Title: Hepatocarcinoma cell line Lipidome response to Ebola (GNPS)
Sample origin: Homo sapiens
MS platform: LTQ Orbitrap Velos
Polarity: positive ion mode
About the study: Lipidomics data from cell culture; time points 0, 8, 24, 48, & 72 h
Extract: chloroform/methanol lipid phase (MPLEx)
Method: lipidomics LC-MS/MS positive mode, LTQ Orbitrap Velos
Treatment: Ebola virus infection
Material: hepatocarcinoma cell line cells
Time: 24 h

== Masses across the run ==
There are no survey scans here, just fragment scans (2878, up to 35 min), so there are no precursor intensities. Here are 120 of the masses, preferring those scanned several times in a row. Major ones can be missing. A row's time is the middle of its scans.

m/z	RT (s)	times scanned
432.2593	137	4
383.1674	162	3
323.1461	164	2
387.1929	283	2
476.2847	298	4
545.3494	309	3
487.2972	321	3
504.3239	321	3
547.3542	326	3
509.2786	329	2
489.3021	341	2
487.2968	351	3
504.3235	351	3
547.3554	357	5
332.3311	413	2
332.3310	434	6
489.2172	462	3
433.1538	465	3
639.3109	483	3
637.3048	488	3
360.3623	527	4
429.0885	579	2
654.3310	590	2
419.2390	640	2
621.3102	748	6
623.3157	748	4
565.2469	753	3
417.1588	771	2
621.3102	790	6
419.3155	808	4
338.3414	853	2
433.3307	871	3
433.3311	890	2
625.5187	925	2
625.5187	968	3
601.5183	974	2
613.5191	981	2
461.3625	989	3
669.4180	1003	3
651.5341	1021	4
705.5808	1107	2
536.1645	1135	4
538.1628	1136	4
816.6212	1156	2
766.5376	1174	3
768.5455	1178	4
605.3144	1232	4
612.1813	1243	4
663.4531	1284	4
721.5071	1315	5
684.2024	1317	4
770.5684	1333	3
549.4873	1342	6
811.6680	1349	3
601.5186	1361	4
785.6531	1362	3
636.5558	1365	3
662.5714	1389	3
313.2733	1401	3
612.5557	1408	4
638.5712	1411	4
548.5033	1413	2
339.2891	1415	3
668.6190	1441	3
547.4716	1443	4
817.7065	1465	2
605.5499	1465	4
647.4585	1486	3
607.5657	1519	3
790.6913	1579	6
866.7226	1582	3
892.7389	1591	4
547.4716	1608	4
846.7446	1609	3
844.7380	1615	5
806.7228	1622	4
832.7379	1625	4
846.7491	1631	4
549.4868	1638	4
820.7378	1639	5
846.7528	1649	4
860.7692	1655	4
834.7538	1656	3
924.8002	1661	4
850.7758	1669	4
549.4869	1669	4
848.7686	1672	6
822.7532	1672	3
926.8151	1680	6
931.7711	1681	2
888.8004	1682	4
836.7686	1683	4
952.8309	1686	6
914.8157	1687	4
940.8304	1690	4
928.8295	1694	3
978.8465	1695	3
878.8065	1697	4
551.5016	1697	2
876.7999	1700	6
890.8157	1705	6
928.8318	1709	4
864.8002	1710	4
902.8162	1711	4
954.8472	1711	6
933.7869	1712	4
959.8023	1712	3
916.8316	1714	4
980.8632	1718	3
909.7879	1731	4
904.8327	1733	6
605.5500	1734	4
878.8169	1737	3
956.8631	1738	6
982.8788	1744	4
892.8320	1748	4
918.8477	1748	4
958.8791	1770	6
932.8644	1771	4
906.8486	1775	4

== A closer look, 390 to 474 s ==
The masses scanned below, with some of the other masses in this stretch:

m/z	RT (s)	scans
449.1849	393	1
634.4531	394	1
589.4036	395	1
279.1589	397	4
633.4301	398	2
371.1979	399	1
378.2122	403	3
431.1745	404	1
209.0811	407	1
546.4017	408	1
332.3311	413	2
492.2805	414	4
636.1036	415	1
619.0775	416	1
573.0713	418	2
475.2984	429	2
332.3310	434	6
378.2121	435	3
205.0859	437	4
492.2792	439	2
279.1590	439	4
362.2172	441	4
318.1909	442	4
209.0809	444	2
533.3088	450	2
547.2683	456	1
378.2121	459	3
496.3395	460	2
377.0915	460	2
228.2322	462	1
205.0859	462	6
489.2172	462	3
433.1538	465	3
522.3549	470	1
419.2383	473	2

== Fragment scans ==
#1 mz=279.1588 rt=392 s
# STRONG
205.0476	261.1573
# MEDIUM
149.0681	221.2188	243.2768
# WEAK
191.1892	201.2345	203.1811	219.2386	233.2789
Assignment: Composition C16H23O4+; not identified further. A better scan would help confirm this. Much of the strong signal is not assigned to this ion.

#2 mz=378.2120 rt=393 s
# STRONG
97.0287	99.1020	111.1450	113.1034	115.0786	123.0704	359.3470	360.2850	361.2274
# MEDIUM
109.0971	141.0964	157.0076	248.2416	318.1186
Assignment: Tentative composition C17H32NO8+. A better scan would help confirm this. Much of the strong signal is not assigned to this ion.

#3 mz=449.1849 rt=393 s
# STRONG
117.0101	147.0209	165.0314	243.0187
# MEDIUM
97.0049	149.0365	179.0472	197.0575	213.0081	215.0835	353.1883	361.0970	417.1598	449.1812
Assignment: Tentative composition C20H35O7P2+. Estimated probability 0.58.
Peaks: 97.0049 = CH6O3P+ | 147.0209 = C5H8O3P+ | 149.0365 = C5H10O3P+ | 165.0314 = C5H10O4P+ | 179.0472 = C6H12O4P+ | 213.0081 = C5H11O5P2+ | 215.0835 = C10H16O3P+ | 243.0187 = C6H13O6P2+ | 353.1883 = C19H30O4P+ (loss of CH5O3P) | 361.0970 = C15H23O6P2+ (loss of C5H12O) | 417.1598 = C19H31O6P2+ (loss of CH4O) | 449.1812 = precursor

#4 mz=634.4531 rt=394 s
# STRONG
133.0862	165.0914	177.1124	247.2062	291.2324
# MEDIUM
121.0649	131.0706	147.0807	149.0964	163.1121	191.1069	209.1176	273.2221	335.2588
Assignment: [M+NH4]+ of C33H60O10; best candidate, uncertain: Nonoxynol-9, CCCCCCCCCc1ccc(OCCOCCOCCOCCOCCOCCOCCOCCOCCO)cc1. Estimated probability 0.52. Likely class: Phenol ethers.
Peaks: 121.0649 = C8H9O+ | 131.0706 = C6H11O3+ | 133.0862 = C6H13O3+ | 147.0807 = C10H11O+ | 149.0964 = C10H13O+ | 163.1121 = C11H15O+ | 165.0914 = C10H13O2+ | 177.1124 = C8H17O4+ | 191.1069 = C12H15O2+ | 209.1176 = C12H17O3+ | 247.2062 = C17H27O+ | 273.2221 = C19H29O+ | 291.2324 = C19H31O2+ | 335.2588 = C21H35O3+
Candidates for C33H60O10 [M+NH4]+, with the chance of each: 0.52 Nonoxynol-9, CCCCCCCCCc1ccc(OCCOCCOCCOCCOCCOCCOCCOCCOCCO)cc1 | 0.07 CCC(C)CCC(CC)c1ccc(OCCOCCOCCOCCOCCOCCOCCOCCOCCO)cc1 | 0.06 CCC(C)CC(C)(CC)c1ccc(OCCOCCOCCOCCOCCOCCOCCOCCOCCO)cc1 | 0.05 CCCCCCC(C)(C)c1ccc(OCCOCCOCCOCCOCCOCCOCCOCCOCCO)cc1 | 0.30 something else

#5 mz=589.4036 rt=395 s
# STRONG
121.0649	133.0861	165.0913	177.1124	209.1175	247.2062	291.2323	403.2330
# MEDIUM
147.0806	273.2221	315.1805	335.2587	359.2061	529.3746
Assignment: C30H57N2O9+; most likely C30H53NO9 as [M+NH4]+. No structure assigned. A better scan would help confirm this. Estimated probability 0.72.
Peaks: 121.0649 = C8H9O+ | 133.0861 = C6H13O3+ | 147.0806 = C10H11O+ | 165.0913 = C10H13O2+ | 177.1124 = C8H17O4+ | 209.1175 = C12H17O3+ | 247.2062 = C17H27O+ | 273.2221 = C19H29O+ | 291.2323 = C19H31O2+ | 315.1805 = C16H27O6+ | 335.2587 = C21H35O3+ | 359.2061 = C18H31O7+ | 403.2330 = C20H35O8+ | 529.3746 = C29H53O8+ (loss of CH4N2O)

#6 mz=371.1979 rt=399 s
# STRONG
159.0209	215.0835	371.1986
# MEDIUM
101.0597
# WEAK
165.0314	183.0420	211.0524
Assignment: Reads as metal adduct ion. Estimated probability 0.51.

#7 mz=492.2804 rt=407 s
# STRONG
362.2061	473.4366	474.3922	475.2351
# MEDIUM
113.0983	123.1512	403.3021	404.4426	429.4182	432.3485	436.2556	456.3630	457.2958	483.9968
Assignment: Composition C23H42NO10+; not identified further. A better scan would help confirm this. Much of the strong signal is not assigned to this ion.

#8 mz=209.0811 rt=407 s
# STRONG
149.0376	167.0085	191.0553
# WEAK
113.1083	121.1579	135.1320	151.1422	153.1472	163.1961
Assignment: Tentative composition C11H13O4+. A better scan would help confirm this. Much of the strong signal is not assigned to this ion.

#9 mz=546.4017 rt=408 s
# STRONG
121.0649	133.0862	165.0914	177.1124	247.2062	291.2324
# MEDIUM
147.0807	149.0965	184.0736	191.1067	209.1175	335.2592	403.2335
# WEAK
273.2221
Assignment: Tentatively CCCCCCCCCc1ccc(OCCOCCOCCOCCOCCOCCOCCO)cc1 or a related isomer (C29H52O8, [M+NH4]+). Estimated probability 0.51.
Peaks: 121.0649 = C8H9O+ | 147.0807 = C10H11O+ | 149.0965 = C10H13O+ | 165.0914 = C10H13O2+ | 191.1067 = C12H15O2+ | 209.1175 = C12H17O3+ | 247.2062 = C17H27O+ | 273.2221 = C19H29O+ | 291.2324 = C19H31O2+ | 403.2335 = C20H35O8+
Candidates for C29H52O8 [M+NH4]+, with the chance of each: 0.21 CCCCCCCCCc1ccc(OCCOCCOCCOCCOCCOCCOCCO)cc1 | 0.17 CCCCCCC(C)(C)c1ccc(OCCOCCOCCOCCOCCOCCOCCO)cc1 | 0.62 something else

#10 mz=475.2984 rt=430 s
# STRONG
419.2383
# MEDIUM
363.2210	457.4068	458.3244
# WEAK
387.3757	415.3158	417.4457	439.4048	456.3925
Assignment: Composition C28H44O4P+; not identified further. A better scan would help confirm this.

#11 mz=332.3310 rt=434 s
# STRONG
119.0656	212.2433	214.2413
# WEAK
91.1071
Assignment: Composition C23H42N+; not identified further. A better scan would help confirm this. Much of the strong signal is not assigned to this ion.

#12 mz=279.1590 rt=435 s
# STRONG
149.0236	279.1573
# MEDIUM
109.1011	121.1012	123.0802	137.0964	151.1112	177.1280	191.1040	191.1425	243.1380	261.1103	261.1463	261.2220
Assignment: C16H23O4+; most likely C16H22O4 as [M+H]+. No structure assigned. Estimated probability 0.91. Likely class: Benzene and substituted derivatives.
Peaks: 109.1011 = C8H13+ | 121.1012 = C9H13+ | 123.0802 = C8H11O+ | 137.0964 = C9H13O+ | 149.0236 = C8H5O3+ | 151.1112 = C10H15O+ | 177.1280 = C12H17O+ | 191.1425 = C13H19O+ (loss of C3H4O3) | 243.1380 = C16H19O2+ (loss of 2 H2O) | 279.1573 = precursor

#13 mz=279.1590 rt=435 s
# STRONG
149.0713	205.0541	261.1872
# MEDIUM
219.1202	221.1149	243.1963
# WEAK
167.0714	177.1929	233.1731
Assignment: Composition C16H23O4+; not identified further. A better scan would help confirm this. Much of the strong signal is not assigned to this ion.

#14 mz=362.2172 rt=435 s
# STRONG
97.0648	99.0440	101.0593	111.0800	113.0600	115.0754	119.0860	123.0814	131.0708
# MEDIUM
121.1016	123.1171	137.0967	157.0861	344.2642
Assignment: C17H32NO7+; most likely C17H28O7 as [M+NH4]+. No structure assigned. Estimated probability 0.77.
Peaks: 97.0648 = C6H9O+ | 99.0440 = C5H7O2+ | 101.0593 = C5H9O2+ | 111.0800 = C7H11O+ | 113.0600 = C6H9O2+ | 115.0754 = C6H11O2+ | 119.0860 = C9H11+ | 121.1016 = C9H13+ | 123.0814 = C8H11O+ | 123.1171 = C9H15+ | 131.0708 = C6H11O3+ | 137.0967 = C9H13O+ | 157.0861 = C8H13O3+

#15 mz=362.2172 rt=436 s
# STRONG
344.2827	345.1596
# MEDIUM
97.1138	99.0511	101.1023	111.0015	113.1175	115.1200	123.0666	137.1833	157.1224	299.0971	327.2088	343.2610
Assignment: Composition C17H32NO7+; not identified further. A better scan would help confirm this. Much of the strong signal is not assigned to this ion.

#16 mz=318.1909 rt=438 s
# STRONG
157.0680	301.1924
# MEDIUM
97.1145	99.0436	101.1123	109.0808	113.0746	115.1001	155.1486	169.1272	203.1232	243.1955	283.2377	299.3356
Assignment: Composition C15H28NO6+; not identified further. A better scan would help confirm this. Much of the strong signal is not assigned to this ion.

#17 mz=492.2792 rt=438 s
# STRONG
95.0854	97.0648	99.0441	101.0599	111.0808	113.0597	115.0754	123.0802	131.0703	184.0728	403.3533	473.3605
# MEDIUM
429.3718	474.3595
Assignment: Tentative composition C23H42NO10+. Estimated probability 0.59.
Peaks: 95.0854 = C7H11+ | 97.0648 = C6H9O+ | 99.0441 = C5H7O2+ | 101.0599 = C5H9O2+ | 111.0808 = C7H11O+ | 113.0597 = C6H9O2+ | 115.0754 = C6H11O2+ | 123.0802 = C8H11O+ | 131.0703 = C6H11O3+

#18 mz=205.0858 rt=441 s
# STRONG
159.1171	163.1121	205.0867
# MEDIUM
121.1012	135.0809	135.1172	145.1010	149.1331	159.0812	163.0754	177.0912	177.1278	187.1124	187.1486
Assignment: Tentative composition C12H13O3+. A better scan would help confirm this.

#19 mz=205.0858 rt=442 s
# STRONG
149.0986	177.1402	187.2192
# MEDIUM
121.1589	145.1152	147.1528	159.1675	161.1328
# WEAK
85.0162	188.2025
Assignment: Tentative composition C12H13O3+. A better scan would help confirm this. Much of the strong signal is not assigned to this ion.

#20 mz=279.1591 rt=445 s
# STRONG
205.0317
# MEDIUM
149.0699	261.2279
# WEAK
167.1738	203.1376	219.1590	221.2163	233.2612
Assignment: Composition C16H23O4+; not identified further. A better scan would help confirm this. Much of the strong signal is not assigned to this ion.

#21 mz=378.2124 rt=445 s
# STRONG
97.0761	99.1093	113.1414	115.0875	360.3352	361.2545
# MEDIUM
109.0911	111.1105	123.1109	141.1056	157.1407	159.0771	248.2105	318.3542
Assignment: Low-mass fragments fit 159.0771 C6H11N2O3+, 97.0761 C5H9N2+.

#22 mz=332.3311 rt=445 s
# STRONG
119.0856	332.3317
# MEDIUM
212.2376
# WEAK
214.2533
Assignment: Likely dodecyl-[(4-ethylphenyl)methyl]-dimethylazanium, CCCCCCCCCCCC[N+](C)(C)Cc1ccc(CC)cc1 or a close isomer (C23H42N, [M]+). Estimated probability 0.72. Likely class: Benzene and substituted derivatives.
Peaks: 119.0856 = C9H11+ | 212.2376 = C14H30N+ | 214.2533 = C14H32N+ | 332.3317 = precursor

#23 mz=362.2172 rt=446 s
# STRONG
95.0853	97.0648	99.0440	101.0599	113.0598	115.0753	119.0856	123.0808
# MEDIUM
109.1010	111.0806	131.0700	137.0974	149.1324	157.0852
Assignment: C17H32NO7+; most likely C17H28O7 as [M+NH4]+. No structure assigned. Estimated probability 0.78.
Peaks: 95.0853 = C7H11+ | 97.0648 = C6H9O+ | 99.0440 = C5H7O2+ | 101.0599 = C5H9O2+ | 109.1010 = C8H13+ | 111.0806 = C7H11O+ | 113.0598 = C6H9O2+ | 115.0753 = C6H11O2+ | 119.0856 = C9H11+ | 123.0808 = C8H11O+ | 131.0700 = C6H11O3+ | 149.1324 = C11H17+ | 157.0852 = C8H13O3+

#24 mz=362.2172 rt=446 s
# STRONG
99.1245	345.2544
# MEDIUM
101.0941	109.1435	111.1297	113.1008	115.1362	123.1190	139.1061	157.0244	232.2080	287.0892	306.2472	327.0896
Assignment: Composition C17H32NO7+; not identified further. A better scan would help confirm this. Much of the strong signal is not assigned to this ion.

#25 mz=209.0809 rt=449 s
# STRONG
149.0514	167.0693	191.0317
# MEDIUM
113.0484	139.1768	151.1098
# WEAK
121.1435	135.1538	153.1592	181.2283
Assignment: Tentative composition C11H13O4+. A better scan would help confirm this. Much of the strong signal is not assigned to this ion.

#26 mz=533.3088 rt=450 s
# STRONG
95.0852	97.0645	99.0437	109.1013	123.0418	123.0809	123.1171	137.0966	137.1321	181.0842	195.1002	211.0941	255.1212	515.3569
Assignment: Tentative composition C28H46NaO8+. A better scan would help confirm this. Estimated probability 0.61.
Peaks: 95.0852 = C7H11+ | 97.0645 = C6H9O+ | 99.0437 = C5H7O2+ | 109.1013 = C8H13+ | 123.0418 = C5H8NaO2+ | 123.0809 = C8H11O+ | 123.1171 = C9H15+ | 137.0966 = C9H13O+ | 137.1321 = C10H17+ | 181.0842 = C8H14NaO3+ | 195.1002 = C9H16NaO3+ | 211.0941 = C9H16NaO4+ | 255.1212 = C11H20NaO5+

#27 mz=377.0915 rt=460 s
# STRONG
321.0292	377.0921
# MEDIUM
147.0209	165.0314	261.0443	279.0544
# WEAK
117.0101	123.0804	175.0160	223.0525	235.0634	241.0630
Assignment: Reads as metal adduct ion. Estimated probability 0.66.

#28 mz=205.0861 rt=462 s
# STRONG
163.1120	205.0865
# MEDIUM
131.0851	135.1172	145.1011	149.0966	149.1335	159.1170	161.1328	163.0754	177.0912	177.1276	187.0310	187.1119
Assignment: Tentative composition C12H13O3+. A better scan would help confirm this.

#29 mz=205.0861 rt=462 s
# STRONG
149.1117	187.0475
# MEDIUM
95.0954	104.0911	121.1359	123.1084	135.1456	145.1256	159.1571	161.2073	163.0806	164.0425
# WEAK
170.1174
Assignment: Composition C12H13O3+; not identified further. Possibly formed in the source. Much of the strong signal is not assigned to this ion.

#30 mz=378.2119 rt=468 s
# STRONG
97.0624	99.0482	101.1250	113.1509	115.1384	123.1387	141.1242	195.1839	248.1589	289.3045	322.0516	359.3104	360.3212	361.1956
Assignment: Not annotated.

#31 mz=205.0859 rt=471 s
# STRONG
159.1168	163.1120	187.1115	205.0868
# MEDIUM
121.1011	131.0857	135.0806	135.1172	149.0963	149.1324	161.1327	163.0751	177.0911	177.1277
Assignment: Tentative composition C12H13O3+. A better scan would help confirm this.

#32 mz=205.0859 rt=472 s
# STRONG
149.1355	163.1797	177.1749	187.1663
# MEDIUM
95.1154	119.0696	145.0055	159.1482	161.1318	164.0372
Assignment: Tentative composition C12H13O3+. A better scan would help confirm this. Much of the strong signal is not assigned to this ion.

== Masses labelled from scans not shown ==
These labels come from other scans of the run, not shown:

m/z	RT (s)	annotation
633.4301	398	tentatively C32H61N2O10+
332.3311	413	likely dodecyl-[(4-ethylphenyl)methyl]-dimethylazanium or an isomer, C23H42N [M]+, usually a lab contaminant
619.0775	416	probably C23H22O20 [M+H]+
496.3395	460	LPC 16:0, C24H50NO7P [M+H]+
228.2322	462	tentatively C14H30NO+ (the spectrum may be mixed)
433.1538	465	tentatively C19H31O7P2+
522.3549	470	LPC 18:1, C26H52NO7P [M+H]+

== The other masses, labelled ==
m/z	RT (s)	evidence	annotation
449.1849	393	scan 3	tentatively C20H35O7P2+
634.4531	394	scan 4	tentatively Nonoxynol-9, C33H60O10 [M+NH4]+, usually a lab contaminant
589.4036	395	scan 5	probably C30H53NO9 [M+NH4]+
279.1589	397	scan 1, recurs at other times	probably C16H23O4+ (the spectrum may be mixed) (perhaps background, or a peak's tail)
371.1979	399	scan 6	probably a metal adduct ion
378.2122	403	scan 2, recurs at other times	tentatively C17H32NO8+ (the spectrum may be mixed) (perhaps background, or a peak's tail)
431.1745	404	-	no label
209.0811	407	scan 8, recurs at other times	tentatively C11H13O4+ (the spectrum may be mixed) (perhaps background, or a peak's tail)
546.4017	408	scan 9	tentatively CCCCCCCCCc1ccc(OCCOCCOCCOCCOCCOCCOCCO)cc1 or an isomer, C29H52O8 [M+NH4]+, usually a lab contaminant
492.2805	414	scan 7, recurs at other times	probably C23H42NO10+ (the spectrum may be mixed) (perhaps background, or a peak's tail)
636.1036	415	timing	probably [M+NH4]+ of the molecule that gives 619.0775 (C23H22O20)
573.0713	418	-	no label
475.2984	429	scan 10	probably C28H44O4P+
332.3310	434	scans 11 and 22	likely dodecyl-[(4-ethylphenyl)methyl]-dimethylazanium or an isomer, C23H42N [M]+, usually a lab contaminant
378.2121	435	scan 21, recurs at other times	no label (perhaps background, or a peak's tail)
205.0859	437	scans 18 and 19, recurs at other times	tentatively C12H13O3+ (perhaps background, or a peak's tail)
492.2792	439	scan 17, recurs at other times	tentatively C23H42NO10+ (perhaps background, or a peak's tail)
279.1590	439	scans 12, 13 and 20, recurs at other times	probably C16H22O4 [M+H]+ (perhaps background, or a peak's tail)
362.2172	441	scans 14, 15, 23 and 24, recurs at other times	probably C17H28O7 [M+NH4]+ (perhaps background, or a peak's tail)
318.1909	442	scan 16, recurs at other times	probably C15H28NO6+ (the spectrum may be mixed) (perhaps background, or a peak's tail)
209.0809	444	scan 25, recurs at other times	tentatively C11H13O4+ (the spectrum may be mixed) (perhaps background, or a peak's tail)
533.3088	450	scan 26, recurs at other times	tentatively C28H46NaO8+ (perhaps background, or a peak's tail)
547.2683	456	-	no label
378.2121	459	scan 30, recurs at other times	no label (perhaps background, or a peak's tail)
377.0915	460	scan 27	probably a metal adduct ion
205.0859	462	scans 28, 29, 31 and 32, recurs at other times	tentatively C12H13O3+ (perhaps background, or a peak's tail)
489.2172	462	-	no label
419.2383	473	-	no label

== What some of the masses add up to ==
- At 416 s, 2 masses probably come from one molecule, C23H22O20: 619.0775 [M+H]+ and 636.1036 [M+NH4]+.